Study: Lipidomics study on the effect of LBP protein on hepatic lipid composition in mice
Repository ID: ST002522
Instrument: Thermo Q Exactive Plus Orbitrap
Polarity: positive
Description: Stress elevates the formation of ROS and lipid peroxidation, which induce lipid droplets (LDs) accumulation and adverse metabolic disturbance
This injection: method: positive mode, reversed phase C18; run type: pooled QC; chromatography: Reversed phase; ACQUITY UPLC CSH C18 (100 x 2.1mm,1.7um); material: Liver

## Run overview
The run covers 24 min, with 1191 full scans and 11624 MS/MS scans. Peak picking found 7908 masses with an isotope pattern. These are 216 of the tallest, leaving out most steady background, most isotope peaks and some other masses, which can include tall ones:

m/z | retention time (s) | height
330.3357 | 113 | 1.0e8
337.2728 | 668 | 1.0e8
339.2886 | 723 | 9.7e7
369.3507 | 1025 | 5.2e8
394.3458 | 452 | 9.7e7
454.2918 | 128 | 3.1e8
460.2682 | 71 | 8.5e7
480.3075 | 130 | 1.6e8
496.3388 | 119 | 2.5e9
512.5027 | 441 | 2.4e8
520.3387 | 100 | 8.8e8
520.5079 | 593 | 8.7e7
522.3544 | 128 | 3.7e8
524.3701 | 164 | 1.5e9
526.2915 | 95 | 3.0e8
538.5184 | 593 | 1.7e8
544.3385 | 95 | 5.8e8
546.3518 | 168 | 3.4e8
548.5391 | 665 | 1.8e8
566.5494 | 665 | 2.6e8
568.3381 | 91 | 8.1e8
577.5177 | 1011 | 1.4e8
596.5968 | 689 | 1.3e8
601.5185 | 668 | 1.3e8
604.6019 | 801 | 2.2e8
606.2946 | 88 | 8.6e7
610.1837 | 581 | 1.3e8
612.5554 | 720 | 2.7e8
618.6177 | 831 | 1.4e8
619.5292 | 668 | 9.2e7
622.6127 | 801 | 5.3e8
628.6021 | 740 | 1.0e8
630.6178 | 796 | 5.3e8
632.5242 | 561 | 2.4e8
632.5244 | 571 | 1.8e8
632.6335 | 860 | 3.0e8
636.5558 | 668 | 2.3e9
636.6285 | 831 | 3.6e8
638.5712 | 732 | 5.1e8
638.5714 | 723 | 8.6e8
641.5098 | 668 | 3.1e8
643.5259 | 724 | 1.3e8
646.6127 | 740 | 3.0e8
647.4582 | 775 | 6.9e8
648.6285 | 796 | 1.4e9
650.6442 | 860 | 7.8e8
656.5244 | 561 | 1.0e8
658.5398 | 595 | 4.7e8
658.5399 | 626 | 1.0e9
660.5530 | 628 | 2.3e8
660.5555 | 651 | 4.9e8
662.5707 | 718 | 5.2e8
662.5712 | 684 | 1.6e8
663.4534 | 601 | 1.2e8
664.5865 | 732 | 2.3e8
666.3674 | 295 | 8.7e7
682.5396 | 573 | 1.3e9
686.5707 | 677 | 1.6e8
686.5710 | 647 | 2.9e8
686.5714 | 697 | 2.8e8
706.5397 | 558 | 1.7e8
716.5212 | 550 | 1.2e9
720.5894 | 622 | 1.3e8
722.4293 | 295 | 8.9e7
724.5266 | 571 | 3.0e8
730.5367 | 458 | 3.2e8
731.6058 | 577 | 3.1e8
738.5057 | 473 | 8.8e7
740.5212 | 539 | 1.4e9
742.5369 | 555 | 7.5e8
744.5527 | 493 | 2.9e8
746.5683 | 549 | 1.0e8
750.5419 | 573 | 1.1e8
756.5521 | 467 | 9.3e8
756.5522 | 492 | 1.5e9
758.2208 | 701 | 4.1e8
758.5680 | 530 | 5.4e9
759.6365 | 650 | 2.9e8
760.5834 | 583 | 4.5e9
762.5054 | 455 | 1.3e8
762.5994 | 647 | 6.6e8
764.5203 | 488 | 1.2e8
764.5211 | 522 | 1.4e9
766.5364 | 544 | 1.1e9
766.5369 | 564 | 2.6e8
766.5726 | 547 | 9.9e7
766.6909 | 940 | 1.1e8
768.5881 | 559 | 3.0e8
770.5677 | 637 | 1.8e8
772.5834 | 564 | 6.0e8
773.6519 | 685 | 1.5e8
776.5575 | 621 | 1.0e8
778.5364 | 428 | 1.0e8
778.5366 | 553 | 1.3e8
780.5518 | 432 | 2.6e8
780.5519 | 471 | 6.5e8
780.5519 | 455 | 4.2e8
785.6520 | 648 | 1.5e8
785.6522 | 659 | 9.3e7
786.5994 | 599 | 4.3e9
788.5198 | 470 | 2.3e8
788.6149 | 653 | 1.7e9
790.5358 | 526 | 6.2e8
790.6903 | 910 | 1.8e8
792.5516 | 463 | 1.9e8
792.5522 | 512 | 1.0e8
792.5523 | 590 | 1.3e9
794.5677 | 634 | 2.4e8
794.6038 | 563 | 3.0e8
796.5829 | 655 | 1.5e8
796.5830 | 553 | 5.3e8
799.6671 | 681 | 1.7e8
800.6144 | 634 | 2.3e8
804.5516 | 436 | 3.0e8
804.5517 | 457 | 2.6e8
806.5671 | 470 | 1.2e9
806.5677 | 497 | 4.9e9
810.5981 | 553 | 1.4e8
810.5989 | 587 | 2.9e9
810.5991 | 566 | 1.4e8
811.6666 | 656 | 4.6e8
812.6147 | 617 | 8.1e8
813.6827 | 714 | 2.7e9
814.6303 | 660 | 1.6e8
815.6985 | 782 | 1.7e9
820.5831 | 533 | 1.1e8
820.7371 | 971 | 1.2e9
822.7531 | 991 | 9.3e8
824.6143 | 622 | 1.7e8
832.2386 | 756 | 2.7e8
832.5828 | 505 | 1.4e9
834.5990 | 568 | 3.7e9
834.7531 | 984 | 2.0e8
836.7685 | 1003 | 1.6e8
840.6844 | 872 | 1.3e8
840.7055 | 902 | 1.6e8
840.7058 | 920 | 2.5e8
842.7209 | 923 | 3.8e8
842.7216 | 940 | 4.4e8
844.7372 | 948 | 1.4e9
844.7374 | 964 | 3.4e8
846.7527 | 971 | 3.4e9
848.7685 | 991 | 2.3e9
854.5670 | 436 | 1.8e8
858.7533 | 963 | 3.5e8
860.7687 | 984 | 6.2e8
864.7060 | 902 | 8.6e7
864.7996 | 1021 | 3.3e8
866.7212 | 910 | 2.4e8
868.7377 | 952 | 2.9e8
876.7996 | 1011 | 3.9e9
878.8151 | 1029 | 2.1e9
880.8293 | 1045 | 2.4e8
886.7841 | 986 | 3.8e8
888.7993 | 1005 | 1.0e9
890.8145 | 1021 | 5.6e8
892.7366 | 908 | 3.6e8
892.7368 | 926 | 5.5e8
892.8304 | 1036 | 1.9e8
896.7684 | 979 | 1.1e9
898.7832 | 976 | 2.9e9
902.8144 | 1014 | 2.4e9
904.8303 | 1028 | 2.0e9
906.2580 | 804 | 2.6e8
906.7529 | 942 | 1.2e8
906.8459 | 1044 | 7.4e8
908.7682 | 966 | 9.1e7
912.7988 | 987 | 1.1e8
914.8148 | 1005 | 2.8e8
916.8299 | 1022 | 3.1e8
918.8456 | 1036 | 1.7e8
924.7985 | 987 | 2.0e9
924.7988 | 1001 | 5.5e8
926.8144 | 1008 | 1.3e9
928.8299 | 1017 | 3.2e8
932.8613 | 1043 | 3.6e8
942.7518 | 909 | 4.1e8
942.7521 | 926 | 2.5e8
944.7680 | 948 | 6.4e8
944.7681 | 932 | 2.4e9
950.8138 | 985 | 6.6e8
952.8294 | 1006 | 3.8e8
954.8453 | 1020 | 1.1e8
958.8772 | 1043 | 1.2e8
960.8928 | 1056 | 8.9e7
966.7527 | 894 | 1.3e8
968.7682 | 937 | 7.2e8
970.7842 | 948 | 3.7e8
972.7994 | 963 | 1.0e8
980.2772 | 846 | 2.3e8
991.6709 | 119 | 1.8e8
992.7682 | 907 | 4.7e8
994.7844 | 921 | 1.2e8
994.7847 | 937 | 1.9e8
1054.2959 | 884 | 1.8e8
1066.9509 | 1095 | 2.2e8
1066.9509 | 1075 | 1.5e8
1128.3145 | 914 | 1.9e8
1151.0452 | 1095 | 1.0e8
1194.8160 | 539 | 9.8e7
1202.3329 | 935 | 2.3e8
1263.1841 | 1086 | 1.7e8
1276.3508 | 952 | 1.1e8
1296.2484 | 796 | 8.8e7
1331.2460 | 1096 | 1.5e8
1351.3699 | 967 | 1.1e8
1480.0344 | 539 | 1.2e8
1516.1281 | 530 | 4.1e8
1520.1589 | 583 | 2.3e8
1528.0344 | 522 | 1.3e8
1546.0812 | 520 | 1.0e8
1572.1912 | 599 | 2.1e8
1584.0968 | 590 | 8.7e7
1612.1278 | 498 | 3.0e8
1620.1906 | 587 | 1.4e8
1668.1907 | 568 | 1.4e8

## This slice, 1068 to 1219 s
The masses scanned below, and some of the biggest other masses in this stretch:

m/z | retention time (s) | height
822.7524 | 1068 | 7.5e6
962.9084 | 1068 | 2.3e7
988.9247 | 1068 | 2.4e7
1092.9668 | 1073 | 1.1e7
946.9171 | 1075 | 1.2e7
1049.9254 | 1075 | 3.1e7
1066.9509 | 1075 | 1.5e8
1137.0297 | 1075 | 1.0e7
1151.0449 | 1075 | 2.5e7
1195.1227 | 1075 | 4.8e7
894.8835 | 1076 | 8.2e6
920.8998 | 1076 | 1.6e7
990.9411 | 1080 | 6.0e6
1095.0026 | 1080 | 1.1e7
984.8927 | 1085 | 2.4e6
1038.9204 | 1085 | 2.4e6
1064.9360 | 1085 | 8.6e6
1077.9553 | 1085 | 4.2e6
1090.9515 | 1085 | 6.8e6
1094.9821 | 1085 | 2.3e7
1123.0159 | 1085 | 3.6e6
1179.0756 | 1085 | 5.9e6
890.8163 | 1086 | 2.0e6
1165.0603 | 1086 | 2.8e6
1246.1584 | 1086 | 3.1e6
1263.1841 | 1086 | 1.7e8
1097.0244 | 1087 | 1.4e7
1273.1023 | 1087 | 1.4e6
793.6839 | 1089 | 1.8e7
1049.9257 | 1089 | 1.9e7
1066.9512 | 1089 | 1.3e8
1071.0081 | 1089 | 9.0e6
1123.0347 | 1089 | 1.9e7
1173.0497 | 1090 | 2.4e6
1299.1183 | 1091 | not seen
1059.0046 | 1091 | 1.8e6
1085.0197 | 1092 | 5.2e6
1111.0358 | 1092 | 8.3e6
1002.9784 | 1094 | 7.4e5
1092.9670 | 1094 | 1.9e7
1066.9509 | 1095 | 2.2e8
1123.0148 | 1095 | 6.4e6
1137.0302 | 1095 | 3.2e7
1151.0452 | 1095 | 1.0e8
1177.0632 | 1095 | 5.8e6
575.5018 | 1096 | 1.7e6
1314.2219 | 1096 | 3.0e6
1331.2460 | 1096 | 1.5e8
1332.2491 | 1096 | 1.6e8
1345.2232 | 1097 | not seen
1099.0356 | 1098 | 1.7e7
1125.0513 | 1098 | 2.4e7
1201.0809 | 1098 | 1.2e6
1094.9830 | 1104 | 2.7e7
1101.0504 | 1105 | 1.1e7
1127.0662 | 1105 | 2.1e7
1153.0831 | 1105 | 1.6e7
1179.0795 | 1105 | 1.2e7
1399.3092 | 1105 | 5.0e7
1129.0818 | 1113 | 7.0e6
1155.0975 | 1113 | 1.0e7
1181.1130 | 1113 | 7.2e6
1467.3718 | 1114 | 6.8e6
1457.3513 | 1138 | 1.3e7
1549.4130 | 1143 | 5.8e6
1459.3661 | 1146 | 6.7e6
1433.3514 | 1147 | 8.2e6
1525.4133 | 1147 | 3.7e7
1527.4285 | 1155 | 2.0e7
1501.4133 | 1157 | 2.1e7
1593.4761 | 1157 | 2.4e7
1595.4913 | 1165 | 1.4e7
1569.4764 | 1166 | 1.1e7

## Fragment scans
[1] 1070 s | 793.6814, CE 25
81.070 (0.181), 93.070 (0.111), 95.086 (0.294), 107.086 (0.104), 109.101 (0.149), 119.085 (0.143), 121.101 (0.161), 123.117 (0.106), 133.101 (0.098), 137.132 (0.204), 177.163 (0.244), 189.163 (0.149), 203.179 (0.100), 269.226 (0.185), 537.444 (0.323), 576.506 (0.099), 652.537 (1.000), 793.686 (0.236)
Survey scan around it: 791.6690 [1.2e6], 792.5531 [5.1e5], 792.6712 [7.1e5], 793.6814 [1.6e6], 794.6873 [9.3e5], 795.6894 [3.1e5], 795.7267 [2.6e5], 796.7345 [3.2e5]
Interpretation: Small ions: 137.132 C10H17+, 133.101 C10H13+, 123.117 C9H15+, 121.101 C9H13+, 119.085 C9H11+, 109.101 C8H13+, 107.086 C8H11+, 95.086 C7H11+, 93.070 C7H9+, 81.070 C6H9+. Formula: undetermined. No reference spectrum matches.

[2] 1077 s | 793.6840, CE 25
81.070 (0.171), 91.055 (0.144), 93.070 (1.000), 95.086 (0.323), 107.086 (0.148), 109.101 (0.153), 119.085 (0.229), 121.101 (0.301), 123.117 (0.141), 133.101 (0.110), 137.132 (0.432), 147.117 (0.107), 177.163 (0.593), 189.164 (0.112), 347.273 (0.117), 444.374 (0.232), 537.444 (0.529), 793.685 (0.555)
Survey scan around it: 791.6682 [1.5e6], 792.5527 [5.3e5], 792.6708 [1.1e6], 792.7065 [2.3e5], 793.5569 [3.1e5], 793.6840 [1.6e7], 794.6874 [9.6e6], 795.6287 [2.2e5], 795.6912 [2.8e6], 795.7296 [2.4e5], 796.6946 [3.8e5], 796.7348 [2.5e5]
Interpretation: Small ions: 147.117 C11H15+, 137.132 C10H17+, 133.101 C10H13+, 123.117 C9H15+, 121.101 C9H13+, 119.085 C9H11+, 109.101 C8H13+, 107.086 C8H11+, 95.086 C7H11+, 93.070 C7H9+, 91.055 C7H7+, 81.070 C6H9+. Formula: undetermined. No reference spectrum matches.

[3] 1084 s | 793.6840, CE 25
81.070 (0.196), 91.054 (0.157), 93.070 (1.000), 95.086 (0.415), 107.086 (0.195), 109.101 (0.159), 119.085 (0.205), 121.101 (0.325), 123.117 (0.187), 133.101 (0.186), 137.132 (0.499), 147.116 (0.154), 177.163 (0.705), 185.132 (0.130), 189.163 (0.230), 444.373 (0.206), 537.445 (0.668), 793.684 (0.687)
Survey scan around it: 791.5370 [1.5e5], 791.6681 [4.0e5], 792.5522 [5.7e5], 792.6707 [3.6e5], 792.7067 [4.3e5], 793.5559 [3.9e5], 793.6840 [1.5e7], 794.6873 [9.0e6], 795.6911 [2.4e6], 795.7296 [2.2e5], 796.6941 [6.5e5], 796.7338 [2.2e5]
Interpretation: Small ions: 137.132 C10H17+, 133.101 C10H13+, 123.117 C9H15+, 121.101 C9H13+, 119.085 C9H11+, 109.101 C8H13+, 107.086 C8H11+, 95.086 C7H11+, 93.070 C7H9+, 91.054 C7H7+, 81.070 C6H9+. Commonly read as 91.054 (benzyl or tropylium), though other structures fit. Formula: undetermined. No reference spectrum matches.

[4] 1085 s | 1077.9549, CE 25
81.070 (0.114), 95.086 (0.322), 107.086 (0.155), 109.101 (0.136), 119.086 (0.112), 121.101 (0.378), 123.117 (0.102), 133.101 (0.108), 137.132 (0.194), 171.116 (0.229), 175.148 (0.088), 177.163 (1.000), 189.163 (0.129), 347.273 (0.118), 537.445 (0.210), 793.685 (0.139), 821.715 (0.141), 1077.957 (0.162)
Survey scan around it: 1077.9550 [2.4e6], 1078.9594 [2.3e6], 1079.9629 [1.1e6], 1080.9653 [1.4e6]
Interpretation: Small ions: 171.116 C13H15+, 137.132 C10H17+, 133.101 C10H13+, 123.117 C9H15+, 121.101 C9H13+, 119.086 C9H11+, 109.101 C8H13+, 107.086 C8H11+, 95.086 C7H11+, 81.070 C6H9+. Formula: undetermined. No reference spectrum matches.

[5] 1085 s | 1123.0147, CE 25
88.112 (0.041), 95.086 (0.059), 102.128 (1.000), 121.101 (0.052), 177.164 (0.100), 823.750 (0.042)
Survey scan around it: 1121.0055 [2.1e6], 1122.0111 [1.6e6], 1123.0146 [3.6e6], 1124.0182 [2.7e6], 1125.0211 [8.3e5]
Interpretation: Best ion formula, uncertain: C73H134NO6+. The selected precursor is its M+2 isotope peak. (p = 0.75)

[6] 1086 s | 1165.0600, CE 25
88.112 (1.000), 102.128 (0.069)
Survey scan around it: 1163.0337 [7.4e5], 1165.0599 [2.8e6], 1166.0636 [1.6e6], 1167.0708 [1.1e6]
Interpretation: Small ions: 102.128 C6H16N+, 88.112 C5H14N+. Formula: undetermined. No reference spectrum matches.

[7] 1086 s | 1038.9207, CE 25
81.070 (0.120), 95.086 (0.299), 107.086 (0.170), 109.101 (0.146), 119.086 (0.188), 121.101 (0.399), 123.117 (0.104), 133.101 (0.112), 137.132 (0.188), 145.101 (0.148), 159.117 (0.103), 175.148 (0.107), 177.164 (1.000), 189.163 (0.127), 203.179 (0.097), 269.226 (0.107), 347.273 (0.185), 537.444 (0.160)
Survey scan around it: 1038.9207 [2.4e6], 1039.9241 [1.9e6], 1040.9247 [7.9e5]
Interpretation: Best ion formula, uncertain: C65H125KNO5+. Another ion of the same compound would help confirm this. (p = 0.88).
Peaks:
203.179: C15H23+
189.163: C14H21+
177.164: C13H21+
175.148: C13H19+
159.117: C12H15+
145.101: C11H13+
137.132: C10H17+
133.101: C10H13+
123.117: C9H15+
121.101: C9H13+
119.086: C9H11+
109.101: C8H13+
107.086: C8H11+
95.086: C7H11+
81.070: C6H9+

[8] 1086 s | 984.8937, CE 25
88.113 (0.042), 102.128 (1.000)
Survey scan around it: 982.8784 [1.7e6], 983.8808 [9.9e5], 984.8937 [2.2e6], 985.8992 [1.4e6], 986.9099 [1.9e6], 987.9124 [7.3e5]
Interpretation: Best ion formula, uncertain: C63H118NO6+. (p = 0.86)

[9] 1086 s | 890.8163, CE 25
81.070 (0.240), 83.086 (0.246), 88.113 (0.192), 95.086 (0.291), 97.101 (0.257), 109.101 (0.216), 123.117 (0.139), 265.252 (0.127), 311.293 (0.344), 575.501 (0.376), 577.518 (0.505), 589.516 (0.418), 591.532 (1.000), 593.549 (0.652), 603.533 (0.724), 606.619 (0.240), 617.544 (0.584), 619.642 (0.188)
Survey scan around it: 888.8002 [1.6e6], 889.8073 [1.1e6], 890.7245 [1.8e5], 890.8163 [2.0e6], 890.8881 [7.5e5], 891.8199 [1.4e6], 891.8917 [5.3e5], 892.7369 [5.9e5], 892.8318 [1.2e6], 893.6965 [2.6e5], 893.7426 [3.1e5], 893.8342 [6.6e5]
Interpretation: Ion formula C56H108NO6+; adduct and structure open. (p = 1.00). Likely class: Glycerolipids.
Peaks:
619.642: C42H83O2+
606.619: C40H80NO2+
603.533: C39H71O4+
593.549: C38H73O4+
123.117: C9H15+
109.101: C8H13+
97.101: C7H13+
95.086: C7H11+
83.086: C6H11+
81.070: C6H9+

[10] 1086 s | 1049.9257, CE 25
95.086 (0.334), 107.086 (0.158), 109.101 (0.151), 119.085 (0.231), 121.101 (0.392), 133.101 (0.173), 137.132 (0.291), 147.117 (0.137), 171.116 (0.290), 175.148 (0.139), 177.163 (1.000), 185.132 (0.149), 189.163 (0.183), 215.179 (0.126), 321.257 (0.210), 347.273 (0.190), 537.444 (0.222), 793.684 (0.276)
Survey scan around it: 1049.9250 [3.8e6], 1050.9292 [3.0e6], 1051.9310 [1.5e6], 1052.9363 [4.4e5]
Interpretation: Best ion formula, uncertain: C72H121O4+. Another ion of the same compound would help confirm this. (p = 0.70).
Peaks:
793.684: C56H89O2+
347.273: C26H35+
215.179: C16H23+
189.163: C14H21+
185.132: C14H17+
177.163: C13H21+
175.148: C13H19+
171.116: C13H15+
147.117: C11H15+
137.132: C10H17+
133.101: C10H13+
121.101: C9H13+
119.085: C9H11+
109.101: C8H13+
107.086: C8H11+
95.086: C7H11+

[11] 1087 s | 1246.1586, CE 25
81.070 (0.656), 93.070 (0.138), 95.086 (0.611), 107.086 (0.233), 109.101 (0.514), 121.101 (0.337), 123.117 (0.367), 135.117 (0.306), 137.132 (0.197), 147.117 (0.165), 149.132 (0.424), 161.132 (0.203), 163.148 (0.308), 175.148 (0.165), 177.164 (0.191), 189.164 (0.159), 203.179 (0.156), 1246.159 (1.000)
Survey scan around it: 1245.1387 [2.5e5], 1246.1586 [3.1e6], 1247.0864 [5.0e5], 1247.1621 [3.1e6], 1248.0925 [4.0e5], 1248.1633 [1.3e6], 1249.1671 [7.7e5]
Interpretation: Ion C90H149O+, likely [M+H]+ of C90H148O; structure open. (p = 0.80).
Candidates for C90H148O [M+H]+, with the chance of each:
Dolichol-18, CC(C)=CCCC(C)=CCCC(C)=CCCC(C)=CCCC(C)=CCCC(C)=CCCC(C)=CCCC(C)=CCCC(C)=CCCC(C)=CCCC(C)=CCCC(C)=CCCC(C)=CCCC(C)=CCCC(C)=CCCC(C)=CCCC(C)=CCCC(C)CCO (0.47)
not listed (0.53)
Peaks:
1246.159: C90H149O+ precursor
203.179: C15H23+
189.164: C14H21+
177.164: C13H21+
175.148: C13H19+
163.148: C12H19+
161.132: C12H17+
149.132: C11H17+
147.117: C11H15+
137.132: C10H17+
135.117: C10H15+
123.117: C9H15+
121.101: C9H13+
109.101: C8H13+
107.086: C8H11+
95.086: C7H11+
93.070: C7H9+
81.070: C6H9+

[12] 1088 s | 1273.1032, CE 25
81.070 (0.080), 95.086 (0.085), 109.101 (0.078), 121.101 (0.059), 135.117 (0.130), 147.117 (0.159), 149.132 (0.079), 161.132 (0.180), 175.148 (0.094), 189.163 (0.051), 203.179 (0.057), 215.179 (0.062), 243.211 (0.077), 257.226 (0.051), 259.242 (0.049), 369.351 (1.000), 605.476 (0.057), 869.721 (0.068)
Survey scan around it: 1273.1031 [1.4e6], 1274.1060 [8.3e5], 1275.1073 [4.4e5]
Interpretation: Small ions: 161.132 C12H17+, 147.117 C11H15+, 135.117 C10H15+, 121.101 C9H13+, 109.101 C8H13+, 95.086 C7H11+, 81.070 C6H9+. Formula: undetermined. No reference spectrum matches.

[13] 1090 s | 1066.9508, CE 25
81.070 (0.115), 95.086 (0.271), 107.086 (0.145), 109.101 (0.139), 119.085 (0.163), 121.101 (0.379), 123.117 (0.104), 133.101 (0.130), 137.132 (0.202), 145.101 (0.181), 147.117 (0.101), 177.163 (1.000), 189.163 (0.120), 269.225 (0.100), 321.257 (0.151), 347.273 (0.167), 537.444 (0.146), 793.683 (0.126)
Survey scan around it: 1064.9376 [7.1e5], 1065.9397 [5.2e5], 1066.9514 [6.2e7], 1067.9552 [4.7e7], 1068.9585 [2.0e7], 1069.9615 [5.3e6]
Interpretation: Best ion formula, uncertain: C72H124NO4+. Another ion of the same compound would help confirm this. (p = 0.70).
Peaks:
347.273: C26H35+
189.163: C14H21+
177.163: C13H21+
147.117: C11H15+
145.101: C11H13+
137.132: C10H17+
133.101: C10H13+
123.117: C9H15+
121.101: C9H13+
119.085: C9H11+
109.101: C8H13+
107.086: C8H11+
95.086: C7H11+
81.070: C6H9+

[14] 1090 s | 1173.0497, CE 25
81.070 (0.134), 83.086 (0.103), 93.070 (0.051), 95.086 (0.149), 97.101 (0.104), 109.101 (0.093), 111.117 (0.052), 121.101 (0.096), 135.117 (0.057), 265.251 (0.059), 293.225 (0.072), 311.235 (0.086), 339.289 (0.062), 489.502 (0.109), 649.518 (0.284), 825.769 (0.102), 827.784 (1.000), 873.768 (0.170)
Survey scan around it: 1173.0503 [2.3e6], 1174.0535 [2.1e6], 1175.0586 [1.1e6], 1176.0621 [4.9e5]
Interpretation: Best ion formula, uncertain: C77H138NO6+.
Peaks:
873.768: C59H101O4+
827.784: C55H103O4+
825.769: C55H101O4+
339.289: C21H39O3+
135.117: C10H15+
121.101: C9H13+
111.117: C8H15+
109.101: C8H13+
97.101: C7H13+
95.086: C7H11+
93.070: C7H9+
83.086: C6H11+
81.070: C6H9+

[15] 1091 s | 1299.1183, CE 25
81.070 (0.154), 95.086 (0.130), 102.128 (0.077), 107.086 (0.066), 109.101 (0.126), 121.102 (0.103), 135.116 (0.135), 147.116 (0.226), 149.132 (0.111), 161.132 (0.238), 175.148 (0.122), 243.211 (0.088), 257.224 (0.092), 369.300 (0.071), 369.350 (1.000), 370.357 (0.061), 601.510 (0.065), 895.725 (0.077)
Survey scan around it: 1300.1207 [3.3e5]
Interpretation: Small ions: 135.116 C10H15+, 121.102 C9H13+, 109.101 C8H13+, 107.086 C8H11+, 102.128 C6H16N+, 95.086 C7H11+, 81.070 C6H9+. Formula: undetermined. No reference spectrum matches.

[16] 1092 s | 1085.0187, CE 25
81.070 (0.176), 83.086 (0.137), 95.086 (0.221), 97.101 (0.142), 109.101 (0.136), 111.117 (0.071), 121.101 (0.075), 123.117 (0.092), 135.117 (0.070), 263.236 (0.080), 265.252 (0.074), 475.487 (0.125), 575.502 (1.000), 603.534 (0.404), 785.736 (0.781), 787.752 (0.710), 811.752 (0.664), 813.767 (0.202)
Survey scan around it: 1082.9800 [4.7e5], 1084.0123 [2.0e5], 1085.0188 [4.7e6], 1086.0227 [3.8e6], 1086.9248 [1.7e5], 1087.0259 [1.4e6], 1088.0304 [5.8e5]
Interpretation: Ion formula C70H134NO6+; adduct and structure open. (p = 0.95). Likely class: Glycerolipids.
Peaks:
811.752: C54H99O4+
787.752: C52H99O4+
785.736: C52H97O4+
603.534: C39H71O4+
475.487: C33H63O+
265.252: C18H33O+
135.117: C10H15+
123.117: C9H15+
121.101: C9H13+
111.117: C8H15+
109.101: C8H13+
97.101: C7H13+
95.086: C7H11+
83.086: C6H11+
81.070: C6H9+

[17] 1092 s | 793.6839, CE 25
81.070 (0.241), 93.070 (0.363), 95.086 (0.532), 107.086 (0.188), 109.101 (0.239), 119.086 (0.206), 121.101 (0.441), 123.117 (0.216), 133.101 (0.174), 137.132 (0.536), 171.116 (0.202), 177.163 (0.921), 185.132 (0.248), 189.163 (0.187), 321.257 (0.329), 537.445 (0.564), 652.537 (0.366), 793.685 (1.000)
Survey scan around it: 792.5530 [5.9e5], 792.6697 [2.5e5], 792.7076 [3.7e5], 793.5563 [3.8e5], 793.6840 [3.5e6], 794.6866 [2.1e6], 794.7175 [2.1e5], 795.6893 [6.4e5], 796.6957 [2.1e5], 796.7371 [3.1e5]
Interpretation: Small ions: 137.132 C10H17+, 133.101 C10H13+, 123.117 C9H15+, 121.101 C9H13+, 119.086 C9H11+, 109.101 C8H13+, 107.086 C8H11+, 95.086 C7H11+, 93.070 C7H9+, 81.070 C6H9+. Formula: undetermined. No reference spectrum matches.

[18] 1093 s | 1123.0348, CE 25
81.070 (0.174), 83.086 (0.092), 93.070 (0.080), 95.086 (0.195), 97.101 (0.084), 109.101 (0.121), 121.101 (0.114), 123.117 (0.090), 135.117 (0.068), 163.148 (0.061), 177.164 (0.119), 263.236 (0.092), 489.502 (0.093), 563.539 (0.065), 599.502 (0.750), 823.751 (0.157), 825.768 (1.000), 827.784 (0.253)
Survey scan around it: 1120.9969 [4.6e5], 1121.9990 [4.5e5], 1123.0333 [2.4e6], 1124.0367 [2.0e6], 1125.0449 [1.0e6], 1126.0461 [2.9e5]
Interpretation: Best ion formula, uncertain: C73H136NO6+.
Peaks:
827.784: C55H103O4+
825.768: C55H101O4+
177.164: C13H21+
163.148: C12H19+
135.117: C10H15+
123.117: C9H15+
121.101: C9H13+
109.101: C8H13+
97.101: C7H13+
95.086: C7H11+
93.070: C7H9+
83.086: C6H11+
81.070: C6H9+

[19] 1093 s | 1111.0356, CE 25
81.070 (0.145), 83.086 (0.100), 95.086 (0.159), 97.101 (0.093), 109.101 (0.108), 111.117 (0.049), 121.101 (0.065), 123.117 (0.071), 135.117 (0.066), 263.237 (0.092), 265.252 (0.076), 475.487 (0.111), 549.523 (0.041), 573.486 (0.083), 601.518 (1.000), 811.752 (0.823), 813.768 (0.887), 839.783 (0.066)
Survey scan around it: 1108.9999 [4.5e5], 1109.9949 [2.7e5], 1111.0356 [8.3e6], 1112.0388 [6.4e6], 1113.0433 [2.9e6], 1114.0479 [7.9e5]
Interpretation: Ion formula C72H136NO6+; adduct and structure open.

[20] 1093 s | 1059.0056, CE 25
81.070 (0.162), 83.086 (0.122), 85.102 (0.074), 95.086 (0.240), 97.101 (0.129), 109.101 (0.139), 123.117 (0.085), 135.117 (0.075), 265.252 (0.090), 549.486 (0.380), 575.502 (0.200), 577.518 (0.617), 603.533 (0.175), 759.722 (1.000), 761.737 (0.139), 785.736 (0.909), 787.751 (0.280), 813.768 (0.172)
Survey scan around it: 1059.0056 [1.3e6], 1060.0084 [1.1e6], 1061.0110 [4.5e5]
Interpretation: Ion C68H132NO6+, likely [M+NH4]+ of C68H128O6; structure open. (p = 0.77).
Peaks:
813.768: C54H101O4+
785.736: C52H97O4+
761.737: C50H97O4+
759.722: C50H95O4+
603.533: C39H71O4+
135.117: C10H15+
123.117: C9H15+
109.101: C8H13+
97.101: C7H13+
95.086: C7H11+
85.102: C6H13+
83.086: C6H11+
81.070: C6H9+

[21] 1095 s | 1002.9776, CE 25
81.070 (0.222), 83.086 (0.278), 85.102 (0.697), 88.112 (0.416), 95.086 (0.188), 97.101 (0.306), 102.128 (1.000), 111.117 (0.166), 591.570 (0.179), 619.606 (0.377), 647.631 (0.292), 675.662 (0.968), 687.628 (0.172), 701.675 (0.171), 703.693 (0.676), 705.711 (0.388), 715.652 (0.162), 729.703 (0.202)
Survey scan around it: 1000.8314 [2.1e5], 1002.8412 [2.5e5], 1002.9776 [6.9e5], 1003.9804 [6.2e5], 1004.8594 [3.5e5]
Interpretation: Small ions: 111.117 C8H15+, 102.128 C6H16N+, 97.101 C7H13+, 95.086 C7H11+, 88.112 C5H14N+, 85.102 C6H13+, 83.086 C6H11+, 81.070 C6H9+. Formula: undetermined. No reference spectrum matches.

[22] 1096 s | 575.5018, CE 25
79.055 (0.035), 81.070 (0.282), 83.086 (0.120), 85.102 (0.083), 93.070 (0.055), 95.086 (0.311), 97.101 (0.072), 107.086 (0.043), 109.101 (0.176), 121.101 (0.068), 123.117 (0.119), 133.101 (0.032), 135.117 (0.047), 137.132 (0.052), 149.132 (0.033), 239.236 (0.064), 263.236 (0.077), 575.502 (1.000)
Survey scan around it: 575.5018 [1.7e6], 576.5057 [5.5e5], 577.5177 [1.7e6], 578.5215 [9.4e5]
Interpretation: Best ion formula, uncertain: C37H67O4+. This spectrum alone may not be enough to confirm it. (p = 0.64).
Peaks:
575.502: C37H67O4+ precursor
239.236: C16H31O+
149.132: C11H17+
137.132: C10H17+
135.117: C10H15+
133.101: C10H13+
123.117: C9H15+
121.101: C9H13+
109.101: C8H13+
107.086: C8H11+
97.101: C7H13+
95.086: C7H11+
93.070: C7H9+
85.102: C6H13+
83.086: C6H11+
81.070: C6H9+
79.055: C6H7+

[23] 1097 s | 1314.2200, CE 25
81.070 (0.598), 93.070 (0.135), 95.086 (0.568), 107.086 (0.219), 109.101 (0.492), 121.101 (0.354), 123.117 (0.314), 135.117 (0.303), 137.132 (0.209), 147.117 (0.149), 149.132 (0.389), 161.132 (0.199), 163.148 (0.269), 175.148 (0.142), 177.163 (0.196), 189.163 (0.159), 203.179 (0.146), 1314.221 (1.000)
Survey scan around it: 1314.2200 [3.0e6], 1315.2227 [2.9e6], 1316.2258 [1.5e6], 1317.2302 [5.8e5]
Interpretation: Small ions: 163.148 C12H19+, 161.132 C12H17+, 149.132 C11H17+, 147.117 C11H15+, 137.132 C10H17+, 135.117 C10H15+, 123.117 C9H15+, 121.101 C9H13+, 109.101 C8H13+, 107.086 C8H11+, 95.086 C7H11+, 93.070 C7H9+, 81.070 C6H9+. Formula: undetermined. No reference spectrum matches.

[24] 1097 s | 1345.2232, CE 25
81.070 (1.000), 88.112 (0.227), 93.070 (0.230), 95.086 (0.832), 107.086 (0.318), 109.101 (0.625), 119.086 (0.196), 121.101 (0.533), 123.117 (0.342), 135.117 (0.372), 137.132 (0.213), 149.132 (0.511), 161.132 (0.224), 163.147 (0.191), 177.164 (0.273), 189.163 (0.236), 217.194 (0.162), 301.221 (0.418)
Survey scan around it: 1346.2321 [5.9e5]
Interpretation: Small ions: 149.132 C11H17+, 137.132 C10H17+, 135.117 C10H15+, 123.117 C9H15+, 121.101 C9H13+, 119.086 C9H11+, 109.101 C8H13+, 107.086 C8H11+, 95.086 C7H11+, 93.070 C7H9+, 88.112 C5H14N+, 81.070 C6H9+. Formula: undetermined. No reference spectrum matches.

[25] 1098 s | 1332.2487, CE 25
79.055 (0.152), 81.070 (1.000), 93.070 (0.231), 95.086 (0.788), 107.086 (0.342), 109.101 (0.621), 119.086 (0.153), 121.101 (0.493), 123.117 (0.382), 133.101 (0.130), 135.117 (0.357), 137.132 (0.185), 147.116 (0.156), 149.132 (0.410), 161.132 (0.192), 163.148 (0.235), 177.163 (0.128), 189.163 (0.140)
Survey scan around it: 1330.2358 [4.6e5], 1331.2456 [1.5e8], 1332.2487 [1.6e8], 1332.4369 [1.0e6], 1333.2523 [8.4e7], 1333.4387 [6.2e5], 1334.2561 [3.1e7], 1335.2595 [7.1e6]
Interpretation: Small ions: 163.148 C12H19+, 161.132 C12H17+, 149.132 C11H17+, 137.132 C10H17+, 135.117 C10H15+, 133.101 C10H13+, 123.117 C9H15+, 121.101 C9H13+, 119.086 C9H11+, 109.101 C8H13+, 107.086 C8H11+, 95.086 C7H11+, 93.070 C7H9+, 81.070 C6H9+, 79.055 C6H7+. Formula: undetermined. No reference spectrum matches.

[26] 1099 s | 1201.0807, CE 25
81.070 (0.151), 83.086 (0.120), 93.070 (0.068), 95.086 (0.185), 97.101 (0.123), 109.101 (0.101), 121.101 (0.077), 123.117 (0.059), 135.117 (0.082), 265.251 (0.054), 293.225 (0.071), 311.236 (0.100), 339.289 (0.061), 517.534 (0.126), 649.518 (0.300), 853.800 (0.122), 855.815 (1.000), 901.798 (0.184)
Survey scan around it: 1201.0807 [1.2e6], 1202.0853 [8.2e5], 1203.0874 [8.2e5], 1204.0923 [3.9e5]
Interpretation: Ion C79H142NO6+, likely [M+NH4]+ of C79H138O6; structure open. (p = 0.83).
Peaks:
855.815: C57H107O4+
853.800: C57H105O4+
517.534: C36H69O+
339.289: C21H39O3+
135.117: C10H15+
123.117: C9H15+
121.101: C9H13+
109.101: C8H13+
97.101: C7H13+
95.086: C7H11+
93.070: C7H9+
83.086: C6H11+
81.070: C6H9+

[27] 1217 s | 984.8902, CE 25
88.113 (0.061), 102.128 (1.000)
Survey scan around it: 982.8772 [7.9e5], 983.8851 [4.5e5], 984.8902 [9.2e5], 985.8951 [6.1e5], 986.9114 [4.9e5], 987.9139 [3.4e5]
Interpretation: Best ion formula, uncertain: C63H118NO6+. (p = 0.86)

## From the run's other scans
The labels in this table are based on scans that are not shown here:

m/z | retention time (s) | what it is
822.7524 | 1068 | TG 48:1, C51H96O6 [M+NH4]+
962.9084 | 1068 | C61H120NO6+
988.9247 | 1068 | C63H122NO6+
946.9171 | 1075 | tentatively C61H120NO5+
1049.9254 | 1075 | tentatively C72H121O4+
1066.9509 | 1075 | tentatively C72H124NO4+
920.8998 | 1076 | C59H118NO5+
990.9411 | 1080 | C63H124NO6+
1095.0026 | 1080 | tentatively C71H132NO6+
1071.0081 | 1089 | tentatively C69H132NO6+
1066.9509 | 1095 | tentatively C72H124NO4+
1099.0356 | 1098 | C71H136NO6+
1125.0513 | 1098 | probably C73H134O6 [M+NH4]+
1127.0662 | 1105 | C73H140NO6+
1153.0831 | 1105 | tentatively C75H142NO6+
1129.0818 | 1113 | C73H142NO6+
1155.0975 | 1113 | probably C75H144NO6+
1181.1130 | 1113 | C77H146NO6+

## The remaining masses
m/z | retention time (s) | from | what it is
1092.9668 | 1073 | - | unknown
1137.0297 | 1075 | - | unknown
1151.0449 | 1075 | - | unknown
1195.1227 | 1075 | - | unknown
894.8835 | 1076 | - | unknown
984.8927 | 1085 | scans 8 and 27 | tentatively C63H118NO6+
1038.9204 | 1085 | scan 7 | tentatively C65H125KNO5+
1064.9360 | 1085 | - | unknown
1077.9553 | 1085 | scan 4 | unknown
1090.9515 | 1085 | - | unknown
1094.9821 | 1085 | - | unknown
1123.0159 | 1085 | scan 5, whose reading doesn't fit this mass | unknown
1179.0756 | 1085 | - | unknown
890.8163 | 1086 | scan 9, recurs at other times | C56H108NO6+ (perhaps background, or a peak's tail)
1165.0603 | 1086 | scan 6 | unknown
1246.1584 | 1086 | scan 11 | probably C90H148O [M+H]+
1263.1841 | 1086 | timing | probably [M+NH4]+ of the molecule that gives 1246.1584 (C90H148O)
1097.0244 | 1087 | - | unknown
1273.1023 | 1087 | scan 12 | unknown
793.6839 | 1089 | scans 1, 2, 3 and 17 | unknown
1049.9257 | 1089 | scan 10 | tentatively C72H121O4+
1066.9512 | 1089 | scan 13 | tentatively C72H124NO4+
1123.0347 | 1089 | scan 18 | tentatively C73H136NO6+
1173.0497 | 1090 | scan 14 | tentatively C77H138NO6+
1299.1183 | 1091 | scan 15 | unknown
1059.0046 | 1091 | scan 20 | probably C68H128O6 [M+NH4]+
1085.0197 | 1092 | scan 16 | C70H134NO6+
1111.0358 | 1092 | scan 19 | probably C72H136NO6+
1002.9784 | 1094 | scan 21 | unknown
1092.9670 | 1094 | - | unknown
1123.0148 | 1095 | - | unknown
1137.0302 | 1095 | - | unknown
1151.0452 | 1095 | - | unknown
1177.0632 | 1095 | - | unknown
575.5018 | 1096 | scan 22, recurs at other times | tentatively C37H67O4+ (perhaps background, or a peak's tail)
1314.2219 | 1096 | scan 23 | unknown
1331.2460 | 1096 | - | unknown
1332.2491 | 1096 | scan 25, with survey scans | probably an isotope peak of 1331.2460
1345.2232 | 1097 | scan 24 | unknown
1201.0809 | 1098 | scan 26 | probably C79H138O6 [M+NH4]+
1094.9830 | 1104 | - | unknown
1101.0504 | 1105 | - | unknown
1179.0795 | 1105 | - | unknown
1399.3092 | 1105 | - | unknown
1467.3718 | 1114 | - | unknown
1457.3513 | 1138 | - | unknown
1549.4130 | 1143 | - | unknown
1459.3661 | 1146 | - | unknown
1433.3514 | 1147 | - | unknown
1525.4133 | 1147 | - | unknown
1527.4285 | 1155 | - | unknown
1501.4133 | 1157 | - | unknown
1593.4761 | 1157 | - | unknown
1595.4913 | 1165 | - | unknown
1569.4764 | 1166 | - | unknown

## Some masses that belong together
- At 1086 s, 2 masses probably come from one molecule, C90H148O: 1246.1584 [M+H]+ and 1263.1841 [M+NH4]+.